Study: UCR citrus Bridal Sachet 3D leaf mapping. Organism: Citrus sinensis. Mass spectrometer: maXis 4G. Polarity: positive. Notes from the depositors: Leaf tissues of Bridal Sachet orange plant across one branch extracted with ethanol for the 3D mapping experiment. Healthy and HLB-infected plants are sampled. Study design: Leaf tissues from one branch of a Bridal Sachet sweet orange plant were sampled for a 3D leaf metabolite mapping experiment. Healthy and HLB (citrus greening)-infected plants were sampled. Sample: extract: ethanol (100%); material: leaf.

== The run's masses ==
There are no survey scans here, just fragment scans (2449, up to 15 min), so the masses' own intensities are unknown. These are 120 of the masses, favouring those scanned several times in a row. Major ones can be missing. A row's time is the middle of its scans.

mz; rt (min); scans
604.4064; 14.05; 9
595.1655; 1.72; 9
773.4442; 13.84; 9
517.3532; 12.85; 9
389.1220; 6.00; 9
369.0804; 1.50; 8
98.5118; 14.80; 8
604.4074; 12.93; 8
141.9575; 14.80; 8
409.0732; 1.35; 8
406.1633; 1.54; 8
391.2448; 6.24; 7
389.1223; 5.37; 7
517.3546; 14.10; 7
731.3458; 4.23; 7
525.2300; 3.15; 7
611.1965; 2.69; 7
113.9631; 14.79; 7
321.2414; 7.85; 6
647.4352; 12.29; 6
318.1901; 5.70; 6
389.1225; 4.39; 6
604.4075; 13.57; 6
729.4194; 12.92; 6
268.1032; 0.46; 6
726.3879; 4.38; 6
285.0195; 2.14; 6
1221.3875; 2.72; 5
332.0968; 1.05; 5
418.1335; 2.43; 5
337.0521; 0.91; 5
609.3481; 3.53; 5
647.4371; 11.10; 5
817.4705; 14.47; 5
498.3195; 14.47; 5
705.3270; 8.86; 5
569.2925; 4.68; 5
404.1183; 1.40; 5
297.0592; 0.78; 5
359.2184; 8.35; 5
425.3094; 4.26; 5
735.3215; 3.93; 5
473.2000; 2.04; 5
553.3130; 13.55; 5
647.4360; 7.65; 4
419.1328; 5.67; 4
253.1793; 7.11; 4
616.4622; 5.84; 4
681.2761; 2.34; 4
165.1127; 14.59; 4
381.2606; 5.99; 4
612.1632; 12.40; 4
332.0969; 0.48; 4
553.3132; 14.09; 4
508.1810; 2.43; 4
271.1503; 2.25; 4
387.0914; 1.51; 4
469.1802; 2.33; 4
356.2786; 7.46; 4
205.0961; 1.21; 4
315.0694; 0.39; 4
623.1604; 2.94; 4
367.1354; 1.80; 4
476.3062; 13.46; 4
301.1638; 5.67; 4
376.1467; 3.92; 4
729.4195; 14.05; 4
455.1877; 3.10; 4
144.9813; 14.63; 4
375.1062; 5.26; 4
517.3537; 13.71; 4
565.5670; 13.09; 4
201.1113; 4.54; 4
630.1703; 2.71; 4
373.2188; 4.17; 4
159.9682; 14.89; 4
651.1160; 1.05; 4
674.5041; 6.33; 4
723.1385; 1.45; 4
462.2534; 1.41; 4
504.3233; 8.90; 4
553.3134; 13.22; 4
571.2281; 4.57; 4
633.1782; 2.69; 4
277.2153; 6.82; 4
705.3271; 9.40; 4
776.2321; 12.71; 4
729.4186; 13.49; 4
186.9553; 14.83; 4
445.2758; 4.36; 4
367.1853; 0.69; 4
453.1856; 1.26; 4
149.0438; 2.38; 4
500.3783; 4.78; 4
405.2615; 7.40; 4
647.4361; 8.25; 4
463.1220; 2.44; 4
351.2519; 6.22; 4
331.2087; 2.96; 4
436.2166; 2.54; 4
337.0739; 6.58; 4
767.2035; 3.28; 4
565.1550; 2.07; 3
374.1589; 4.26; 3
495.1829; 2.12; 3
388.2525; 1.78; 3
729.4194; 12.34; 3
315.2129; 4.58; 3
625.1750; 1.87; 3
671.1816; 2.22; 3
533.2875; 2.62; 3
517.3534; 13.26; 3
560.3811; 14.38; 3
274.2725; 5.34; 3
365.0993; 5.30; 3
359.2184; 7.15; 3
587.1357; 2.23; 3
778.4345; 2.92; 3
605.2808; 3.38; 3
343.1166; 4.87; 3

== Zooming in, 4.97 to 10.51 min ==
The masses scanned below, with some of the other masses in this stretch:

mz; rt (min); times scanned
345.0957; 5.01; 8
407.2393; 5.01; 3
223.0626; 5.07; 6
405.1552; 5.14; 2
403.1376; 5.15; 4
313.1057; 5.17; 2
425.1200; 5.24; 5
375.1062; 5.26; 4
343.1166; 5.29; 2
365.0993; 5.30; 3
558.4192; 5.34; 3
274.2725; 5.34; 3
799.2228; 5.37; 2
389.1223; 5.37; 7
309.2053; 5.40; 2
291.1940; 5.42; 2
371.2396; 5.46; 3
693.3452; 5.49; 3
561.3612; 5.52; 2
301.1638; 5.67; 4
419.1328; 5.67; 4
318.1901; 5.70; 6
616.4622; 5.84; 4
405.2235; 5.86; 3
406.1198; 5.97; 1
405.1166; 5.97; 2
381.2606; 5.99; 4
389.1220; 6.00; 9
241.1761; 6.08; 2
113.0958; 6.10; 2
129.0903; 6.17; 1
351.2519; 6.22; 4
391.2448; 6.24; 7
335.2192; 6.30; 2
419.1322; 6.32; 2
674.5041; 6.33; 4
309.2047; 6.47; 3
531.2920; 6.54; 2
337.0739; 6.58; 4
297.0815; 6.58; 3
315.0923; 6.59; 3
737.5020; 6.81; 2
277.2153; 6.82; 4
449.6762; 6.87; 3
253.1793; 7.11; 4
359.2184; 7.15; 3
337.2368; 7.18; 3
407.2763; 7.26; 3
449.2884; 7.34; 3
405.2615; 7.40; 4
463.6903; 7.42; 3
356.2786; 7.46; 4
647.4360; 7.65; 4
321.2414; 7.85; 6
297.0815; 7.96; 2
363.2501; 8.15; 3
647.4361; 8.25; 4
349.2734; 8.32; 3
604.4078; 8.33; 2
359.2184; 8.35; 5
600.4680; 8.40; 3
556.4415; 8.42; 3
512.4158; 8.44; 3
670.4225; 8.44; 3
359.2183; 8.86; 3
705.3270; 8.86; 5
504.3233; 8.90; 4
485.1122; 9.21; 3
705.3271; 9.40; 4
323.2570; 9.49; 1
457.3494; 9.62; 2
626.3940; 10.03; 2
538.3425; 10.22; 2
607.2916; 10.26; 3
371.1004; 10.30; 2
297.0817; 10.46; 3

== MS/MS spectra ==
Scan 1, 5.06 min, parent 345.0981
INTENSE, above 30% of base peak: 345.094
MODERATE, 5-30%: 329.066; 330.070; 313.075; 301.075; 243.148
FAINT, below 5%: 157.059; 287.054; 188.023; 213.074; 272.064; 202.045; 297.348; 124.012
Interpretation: Ion formula probably C18H17O7+.

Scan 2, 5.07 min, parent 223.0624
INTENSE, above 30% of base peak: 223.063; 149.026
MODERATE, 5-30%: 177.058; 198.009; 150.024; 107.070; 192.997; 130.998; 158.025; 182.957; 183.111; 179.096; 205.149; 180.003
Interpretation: Reads as calcium adduct ion (CaC10H15O3+). This scan alone may not settle the call.

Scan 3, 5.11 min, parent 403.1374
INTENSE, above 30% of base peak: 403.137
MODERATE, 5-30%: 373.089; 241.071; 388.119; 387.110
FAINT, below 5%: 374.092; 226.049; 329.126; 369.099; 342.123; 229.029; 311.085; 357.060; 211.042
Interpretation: Ion C21H23O8+, likely [M+H]+ of C21H22O8; structure open.

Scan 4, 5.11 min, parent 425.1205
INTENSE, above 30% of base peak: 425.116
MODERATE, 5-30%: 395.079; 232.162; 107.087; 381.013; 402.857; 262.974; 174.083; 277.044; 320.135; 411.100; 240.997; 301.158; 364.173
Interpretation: Appears at about the same time as scan 3, and the two masses fit one molecule, C21H22O8, as [M+H]+ there and [M+Na]+ here. That would make the ion C21H22NaO8+.

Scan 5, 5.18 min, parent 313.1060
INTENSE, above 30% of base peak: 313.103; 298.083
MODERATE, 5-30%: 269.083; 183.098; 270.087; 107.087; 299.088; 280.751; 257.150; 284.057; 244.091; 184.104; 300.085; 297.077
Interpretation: Ion C18H17O5+, likely [M+H]+ of C18H16O5; structure open.

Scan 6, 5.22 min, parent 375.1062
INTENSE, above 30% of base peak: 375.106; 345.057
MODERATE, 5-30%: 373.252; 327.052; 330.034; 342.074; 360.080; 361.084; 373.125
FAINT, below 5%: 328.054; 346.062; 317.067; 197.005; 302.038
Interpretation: Ion C19H19O8+, likely [M+H]+ of C19H18O8; structure open.

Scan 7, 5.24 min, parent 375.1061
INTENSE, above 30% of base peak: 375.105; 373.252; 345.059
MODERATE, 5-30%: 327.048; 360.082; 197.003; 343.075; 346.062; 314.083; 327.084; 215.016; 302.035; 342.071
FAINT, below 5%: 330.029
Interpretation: The ion is C19H19O8+. This scan alone may not settle the call.

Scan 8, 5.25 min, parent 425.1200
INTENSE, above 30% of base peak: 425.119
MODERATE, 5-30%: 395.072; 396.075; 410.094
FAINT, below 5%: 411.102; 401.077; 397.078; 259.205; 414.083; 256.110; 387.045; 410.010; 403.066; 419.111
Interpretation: Comes out with scan 3, and the two masses fit one molecule, C21H22O8, as [M+H]+ there and [M+Na]+ here. That would make the ion C21H22NaO8+.
Peak formulas, by exact mass: 395.072 C19H16NaO8+ (C2H6 lost); 411.102 C20H20NaO8+ (CH2 lost); 425.119 precursor

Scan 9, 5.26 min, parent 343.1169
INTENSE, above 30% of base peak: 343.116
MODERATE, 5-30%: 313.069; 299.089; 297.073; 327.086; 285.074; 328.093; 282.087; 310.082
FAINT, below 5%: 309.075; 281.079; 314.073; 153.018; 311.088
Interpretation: C19H18O6, seen as [M+H]+. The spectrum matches Scutellarein tetramethyl ether, COc1ccc(-c2cc(=O)c3c(OC)c(OC)c(OC)cc3o2)cc1 (MSI level 2). (Flavonoids).
Peak formulas, by exact mass: 153.018 C7H5O4+; 281.079 C17H13O4+ (C2H6O2 lost); 285.074 C16H13O5+ (C3H6O lost); 297.073 C17H13O5+ (C2H6O lost); 299.089 C17H15O5+ (C2H4O lost); 309.075 C18H13O5+; 313.069 C17H13O6+ (C2H6 lost); 327.086 C18H15O6+ (CH4 lost); 343.116 precursor

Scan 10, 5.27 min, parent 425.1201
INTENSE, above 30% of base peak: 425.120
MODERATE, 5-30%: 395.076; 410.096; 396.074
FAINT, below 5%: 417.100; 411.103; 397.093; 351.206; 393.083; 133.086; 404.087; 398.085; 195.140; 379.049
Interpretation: Comes out with scan 3, and together they fit one molecule, C21H22O8, as [M+H]+ there and [M+Na]+ here. So this ion is probably C21H22NaO8+.
Peak formulas, by exact mass: 133.086 C6H13O3+; 395.076 C19H16NaO8+ (C2H6 lost); 411.103 C20H20NaO8+ (CH2 lost); 425.120 precursor

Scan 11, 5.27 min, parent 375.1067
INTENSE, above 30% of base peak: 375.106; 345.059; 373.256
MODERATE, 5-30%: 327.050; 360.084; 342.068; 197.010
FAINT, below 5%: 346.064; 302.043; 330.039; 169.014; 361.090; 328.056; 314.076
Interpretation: Ion C19H19O8+, likely [M+H]+ of C19H18O8; structure open. Likely class: Flavonoids.
Ranked candidates for C19H18O8 [M+H]+: COc1ccc(O)cc1-c1cc(=O)c2c(O)c(OC)c(OC)c(OC)c2o1: 11%; Gardenin D, COc1ccc(-c2cc(=O)c3c(O)c(OC)c(OC)c(OC)c3o2)cc1O: 9%; 8-Methoxycirsilineol, COc1cc(-c2cc(=O)c3c(O)c(OC)c(OC)c(OC)c3o2)ccc1O: 6%; not listed: 74%
Peak formulas, by exact mass: 169.014 C7H5O5+; 327.050 C17H11O7+; 345.059 C17H13O8+ (C2H6 lost); 375.106 precursor

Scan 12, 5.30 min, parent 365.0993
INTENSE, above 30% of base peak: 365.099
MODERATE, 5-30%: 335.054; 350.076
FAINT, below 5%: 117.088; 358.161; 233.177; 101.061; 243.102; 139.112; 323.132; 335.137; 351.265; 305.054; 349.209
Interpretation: Elutes with scan 9, and the two masses fit one molecule, C19H18O6, as [M+H]+ there and [M+Na]+ here. That would make the ion C19H18NaO6+.
Ranked candidates for C19H18O6 [M+Na]+: 6-Demethoxytangeretin, COc1ccc(-c2cc(=O)c3c(OC)cc(OC)c(OC)c3o2)cc1: 6%; COc1ccc(-c2coc3c(OC)c(OC)cc(OC)c3c2=O)cc1: 5%; Scutellarein tetramethyl ether, COc1ccc(-c2cc(=O)c3c(OC)c(OC)c(OC)cc3o2)cc1: 4%; COc1ccc(-c2oc3cc(C)cc(O)c3c(=O)c2OC)cc1OC: 3%; not listed: 82%
Peak formulas, by exact mass: 243.102 C15H15O3+; 335.054 C17H12NaO6+ (C2H6 lost); 365.099 precursor

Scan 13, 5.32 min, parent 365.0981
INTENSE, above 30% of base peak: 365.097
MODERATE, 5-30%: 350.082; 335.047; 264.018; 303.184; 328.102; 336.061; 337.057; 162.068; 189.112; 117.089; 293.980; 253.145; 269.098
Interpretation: Appears at about the same time as scan 9, and together they fit one molecule, C19H18O6, as [M+H]+ there and [M+Na]+ here. That would make the ion C19H18NaO6+.

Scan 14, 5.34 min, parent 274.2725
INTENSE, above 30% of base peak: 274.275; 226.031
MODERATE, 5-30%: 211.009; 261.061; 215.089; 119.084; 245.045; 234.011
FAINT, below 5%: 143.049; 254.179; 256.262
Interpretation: Ion formula probably C16H36NO2+. This scan alone may not settle the call.

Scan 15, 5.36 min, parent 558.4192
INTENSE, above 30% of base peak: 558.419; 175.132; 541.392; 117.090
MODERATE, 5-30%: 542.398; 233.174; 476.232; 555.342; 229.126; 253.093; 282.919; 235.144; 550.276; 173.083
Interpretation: The ion is C27H60NO10+. Another ion of the same compound would help confirm this.

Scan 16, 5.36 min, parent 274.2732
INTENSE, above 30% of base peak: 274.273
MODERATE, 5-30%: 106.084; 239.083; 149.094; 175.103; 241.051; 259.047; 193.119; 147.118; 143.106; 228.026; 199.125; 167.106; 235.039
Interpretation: Ion formula probably C16H36NO2+.

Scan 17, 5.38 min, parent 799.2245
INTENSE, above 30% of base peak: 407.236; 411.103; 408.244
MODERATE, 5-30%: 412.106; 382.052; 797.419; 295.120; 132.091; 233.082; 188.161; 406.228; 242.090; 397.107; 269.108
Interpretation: The ion is C40H40NaO16+. This scan alone may not settle the call.
Peak formulas, by exact mass: 233.082 C13H13O4+

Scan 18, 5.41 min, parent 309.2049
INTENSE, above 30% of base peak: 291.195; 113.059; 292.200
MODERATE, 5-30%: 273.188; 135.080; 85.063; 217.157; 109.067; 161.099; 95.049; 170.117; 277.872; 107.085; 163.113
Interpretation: Ion formula probably C18H29O4+.
Peak formulas, by exact mass: 95.049 C6H7O+; 107.085 C8H11+; 113.059 C6H9O2+; 135.080 C9H11O+; 217.157 C15H21O+ (C3H8O3 lost); 291.195 C18H27O3+ (H2O lost)

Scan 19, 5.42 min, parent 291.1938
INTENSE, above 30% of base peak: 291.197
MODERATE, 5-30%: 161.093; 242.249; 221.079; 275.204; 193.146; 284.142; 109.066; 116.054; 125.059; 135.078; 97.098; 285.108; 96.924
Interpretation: Ion formula probably C18H27O3+. This scan alone may not settle the call.

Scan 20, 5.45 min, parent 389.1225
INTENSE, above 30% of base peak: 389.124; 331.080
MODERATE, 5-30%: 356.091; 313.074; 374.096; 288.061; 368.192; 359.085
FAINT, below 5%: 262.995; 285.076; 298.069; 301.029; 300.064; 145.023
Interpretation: Likely Artemetin, COc1ccc(-c2oc3cc(OC)c(OC)c(O)c3c(=O)c2OC)cc1OC or a close isomer (C20H20O8, [M+H]+). Likely class: Flavonoids.
Ranked candidates for C20H20O8 [M+H]+: Artemetin, COc1ccc(-c2oc3cc(OC)c(OC)c(O)c3c(=O)c2OC)cc1OC: 35%; COc1cccc(-c2oc3c(OC)c(OC)c(OC)c(OC)c3c(=O)c2O)c1: 5%; 7-Hydroxy-3,5,6,3',4'-pentamethoxyflavone, COc1ccc(-c2oc3cc(O)c(OC)c(OC)c3c(=O)c2OC)cc1OC: 5%; not listed: 55%
Peak formulas, by exact mass: 285.076 C16H13O5+; 331.080 C17H15O7+ (C3H6O lost); 389.124 precursor

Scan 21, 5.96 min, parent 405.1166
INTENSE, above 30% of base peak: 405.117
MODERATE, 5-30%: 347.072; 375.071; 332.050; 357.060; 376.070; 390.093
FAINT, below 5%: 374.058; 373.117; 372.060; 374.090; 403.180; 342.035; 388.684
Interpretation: Ion C20H21O9+, likely [M+H]+ of C20H20O9; structure open. Likely class: Flavonoids.
Ranked candidates for C20H20O9 [M+H]+: 5,3'-dihydroxy-3,6,7,8,4'-pentamethoxyflavone, COc1ccc(-c2oc3c(OC)c(OC)c(OC)c(O)c3c(=O)c2OC)cc1O: 15%; 5,4'-Dihydroxy-3,6,7,8,3'-pentamethoxyflavone, COc1cc(-c2oc3c(OC)c(OC)c(OC)c(O)c3c(=O)c2OC)ccc1O: 10%; COc1ccc(-c2oc3c(OC)c(OC)c(O)c(O)c3c(=O)c2OC)cc1OC: 5%; COc1cc(-c2oc3c(OC)c(OC)c(O)c(OC)c3c(=O)c2OC)ccc1O: 4%; not listed: 66%
Peak formulas, by exact mass: 347.072 C17H15O8+ (C3H6O lost); 357.060 C18H13O8+; 375.071 C18H15O9+ (C2H6 lost); 405.117 precursor

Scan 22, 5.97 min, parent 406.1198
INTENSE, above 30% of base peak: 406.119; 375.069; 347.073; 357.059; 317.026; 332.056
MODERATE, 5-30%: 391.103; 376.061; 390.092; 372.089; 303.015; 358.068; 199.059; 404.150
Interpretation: Ion C20H21O9+, likely [M+H]+ of C20H20O9; structure open. What was isolated is the M+1 isotope of that ion.

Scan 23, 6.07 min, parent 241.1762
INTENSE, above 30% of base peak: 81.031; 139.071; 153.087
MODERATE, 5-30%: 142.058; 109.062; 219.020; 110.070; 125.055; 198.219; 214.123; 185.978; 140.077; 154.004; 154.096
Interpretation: No formula scored well. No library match.

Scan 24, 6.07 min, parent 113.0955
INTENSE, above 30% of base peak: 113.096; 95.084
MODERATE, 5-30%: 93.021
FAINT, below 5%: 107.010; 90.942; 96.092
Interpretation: Ion C7H13O+, likely [M+H]+ of C7H12O; structure open. This scan alone may not settle the call.
Ranked candidates for C7H12O [M+H]+: 2-methylcyclohexanone, CC1CCCCC1=O: 19%; 5-Methyl-5-hexen-2-one, C=C(C)CCC(C)=O: 4%; not listed: 77%
Peak formulas, by exact mass: 95.084 C7H11+ (H2O lost); 113.096 precursor

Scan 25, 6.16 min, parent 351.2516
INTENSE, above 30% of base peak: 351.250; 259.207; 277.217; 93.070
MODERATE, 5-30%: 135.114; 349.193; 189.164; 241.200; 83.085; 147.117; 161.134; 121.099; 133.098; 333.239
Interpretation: The ion is C21H35O4+.

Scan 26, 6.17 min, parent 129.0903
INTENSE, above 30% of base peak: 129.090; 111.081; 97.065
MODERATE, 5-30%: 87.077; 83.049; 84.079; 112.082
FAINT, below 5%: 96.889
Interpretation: Neutral losses: H2O to 111.081, CH4O to 97.065, C2H6O to 83.049. No formula scored well. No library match.

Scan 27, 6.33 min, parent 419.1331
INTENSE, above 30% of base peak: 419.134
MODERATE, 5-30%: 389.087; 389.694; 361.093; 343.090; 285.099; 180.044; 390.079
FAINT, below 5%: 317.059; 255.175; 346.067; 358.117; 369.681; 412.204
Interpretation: The ion is C21H23O9+. This scan alone may not settle the call.

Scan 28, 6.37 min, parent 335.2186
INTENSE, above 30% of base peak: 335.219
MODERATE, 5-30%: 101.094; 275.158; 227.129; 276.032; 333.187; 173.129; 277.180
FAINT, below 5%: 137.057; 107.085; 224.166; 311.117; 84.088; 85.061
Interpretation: Ion formula probably C18H32NaO4+. This scan alone may not settle the call.

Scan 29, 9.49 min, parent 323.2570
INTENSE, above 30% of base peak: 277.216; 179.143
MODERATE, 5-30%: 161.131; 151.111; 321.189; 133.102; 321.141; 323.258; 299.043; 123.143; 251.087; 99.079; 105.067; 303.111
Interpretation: Ion C20H35O3+, likely [M+H]+ of C20H34O3; structure open. Likely class: Fatty Acyls.
Peak formulas, by exact mass: 99.079 C6H11O+; 133.102 C10H13+; 151.111 C10H15O+; 161.131 C12H17+; 179.143 C12H19O+; 277.216 C18H29O2+ (C2H6O lost); 323.258 precursor

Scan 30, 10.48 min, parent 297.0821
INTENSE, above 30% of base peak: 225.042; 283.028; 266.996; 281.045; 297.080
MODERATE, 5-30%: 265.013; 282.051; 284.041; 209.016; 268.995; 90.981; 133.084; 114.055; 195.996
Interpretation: Fragments with one fitting formula: 114.055 C5H8NO2+. No formula scored well. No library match.

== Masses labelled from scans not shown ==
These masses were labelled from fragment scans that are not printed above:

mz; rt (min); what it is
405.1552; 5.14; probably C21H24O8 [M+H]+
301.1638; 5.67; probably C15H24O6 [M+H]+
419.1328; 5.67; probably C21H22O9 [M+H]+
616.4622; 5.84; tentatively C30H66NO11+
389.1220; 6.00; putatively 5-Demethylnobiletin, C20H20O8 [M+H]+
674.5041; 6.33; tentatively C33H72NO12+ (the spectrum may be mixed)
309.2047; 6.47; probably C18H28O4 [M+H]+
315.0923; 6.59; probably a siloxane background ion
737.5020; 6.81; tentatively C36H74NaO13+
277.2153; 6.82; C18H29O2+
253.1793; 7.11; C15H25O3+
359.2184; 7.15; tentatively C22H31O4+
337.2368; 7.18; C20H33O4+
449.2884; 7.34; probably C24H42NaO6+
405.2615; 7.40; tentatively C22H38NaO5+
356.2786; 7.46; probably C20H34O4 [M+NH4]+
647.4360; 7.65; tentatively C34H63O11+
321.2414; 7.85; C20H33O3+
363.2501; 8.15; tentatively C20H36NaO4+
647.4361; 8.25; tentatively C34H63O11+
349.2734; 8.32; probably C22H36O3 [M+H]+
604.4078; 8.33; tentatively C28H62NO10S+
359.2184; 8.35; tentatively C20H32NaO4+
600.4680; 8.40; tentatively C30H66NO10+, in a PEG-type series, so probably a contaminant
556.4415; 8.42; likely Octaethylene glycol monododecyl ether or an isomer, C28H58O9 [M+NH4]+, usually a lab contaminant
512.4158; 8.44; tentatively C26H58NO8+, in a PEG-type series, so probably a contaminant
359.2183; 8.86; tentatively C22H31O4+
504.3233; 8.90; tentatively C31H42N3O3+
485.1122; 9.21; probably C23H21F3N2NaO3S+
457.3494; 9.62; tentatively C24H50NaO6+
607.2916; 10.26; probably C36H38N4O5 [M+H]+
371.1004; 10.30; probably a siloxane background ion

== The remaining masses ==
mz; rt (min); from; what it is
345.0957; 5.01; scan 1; tentatively C18H17O7+
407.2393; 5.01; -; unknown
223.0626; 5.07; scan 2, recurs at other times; probably a calcium adduct ion (perhaps background, or a peak's tail)
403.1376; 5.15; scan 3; probably C21H22O8 [M+H]+
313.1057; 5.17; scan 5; probably C18H16O5 [M+H]+
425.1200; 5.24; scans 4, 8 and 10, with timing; probably [M+Na]+ of the molecule that gives 403.1376 (C21H22O8)
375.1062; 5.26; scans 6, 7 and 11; probably C19H18O8 [M+H]+
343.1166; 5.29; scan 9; putatively Scutellarein tetramethyl ether, C19H18O6 [M+H]+
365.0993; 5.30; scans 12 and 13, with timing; probably [M+Na]+ of the molecule that gives 343.1166 (putatively Scutellarein tetramethyl ether)
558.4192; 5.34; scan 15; probably C27H60NO10+
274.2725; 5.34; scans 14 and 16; tentatively C16H36NO2+
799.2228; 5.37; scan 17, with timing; probably [2M+Na]+ of the molecule that gives 389.1223 (likely Artemetin or an isomer)
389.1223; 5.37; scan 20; likely Artemetin or an isomer, C20H20O8 [M+H]+
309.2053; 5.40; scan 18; tentatively C18H29O4+
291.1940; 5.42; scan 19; tentatively C18H27O3+
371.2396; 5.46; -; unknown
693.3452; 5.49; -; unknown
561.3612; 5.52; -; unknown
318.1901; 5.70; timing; probably [M+NH4]+ of the molecule that gives 301.1638 (C15H24O6)
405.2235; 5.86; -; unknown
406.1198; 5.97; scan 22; perhaps an isotope peak of C20H21O9+
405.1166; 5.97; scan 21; probably C20H20O9 [M+H]+
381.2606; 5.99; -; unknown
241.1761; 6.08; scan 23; unknown
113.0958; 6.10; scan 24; probably C7H12O [M+H]+
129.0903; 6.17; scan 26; unknown
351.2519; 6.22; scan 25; probably C21H35O4+
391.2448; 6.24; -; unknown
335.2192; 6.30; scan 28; tentatively C18H32NaO4+
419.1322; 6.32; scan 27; probably C21H23O9+
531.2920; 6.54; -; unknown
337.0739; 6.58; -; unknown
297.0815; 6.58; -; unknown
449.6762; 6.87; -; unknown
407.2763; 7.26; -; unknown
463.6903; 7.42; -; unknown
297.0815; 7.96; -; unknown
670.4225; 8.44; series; likely a PEG-type polymer or detergent, in a series 44.026 Da apart in neutral mass
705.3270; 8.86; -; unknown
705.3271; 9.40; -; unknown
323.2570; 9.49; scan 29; probably C20H34O3 [M+H]+
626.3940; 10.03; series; likely a PEG-type polymer or detergent, in a series 44.026 Da apart in neutral mass
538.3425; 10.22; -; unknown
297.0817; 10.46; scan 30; unknown

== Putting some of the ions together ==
- At 5.15 min, 2 masses probably come from one molecule, C21H22O8: 403.1376 [M+H]+ and 425.1200 [M+Na]+.
- At 5.29 min, 2 masses probably come from one molecule, putatively Scutellarein tetramethyl ether (C19H18O6): 343.1166 [M+H]+ and 365.0993 [M+Na]+.
- At 5.37 min, 2 masses probably come from one molecule, likely Artemetin or an isomer (C20H20O8): 389.1223 [M+H]+ and 799.2228 [2M+Na]+.
- At 5.67 min, 2 masses probably come from one molecule, C15H24O6: 301.1638 [M+H]+ and 318.1901 [M+NH4]+.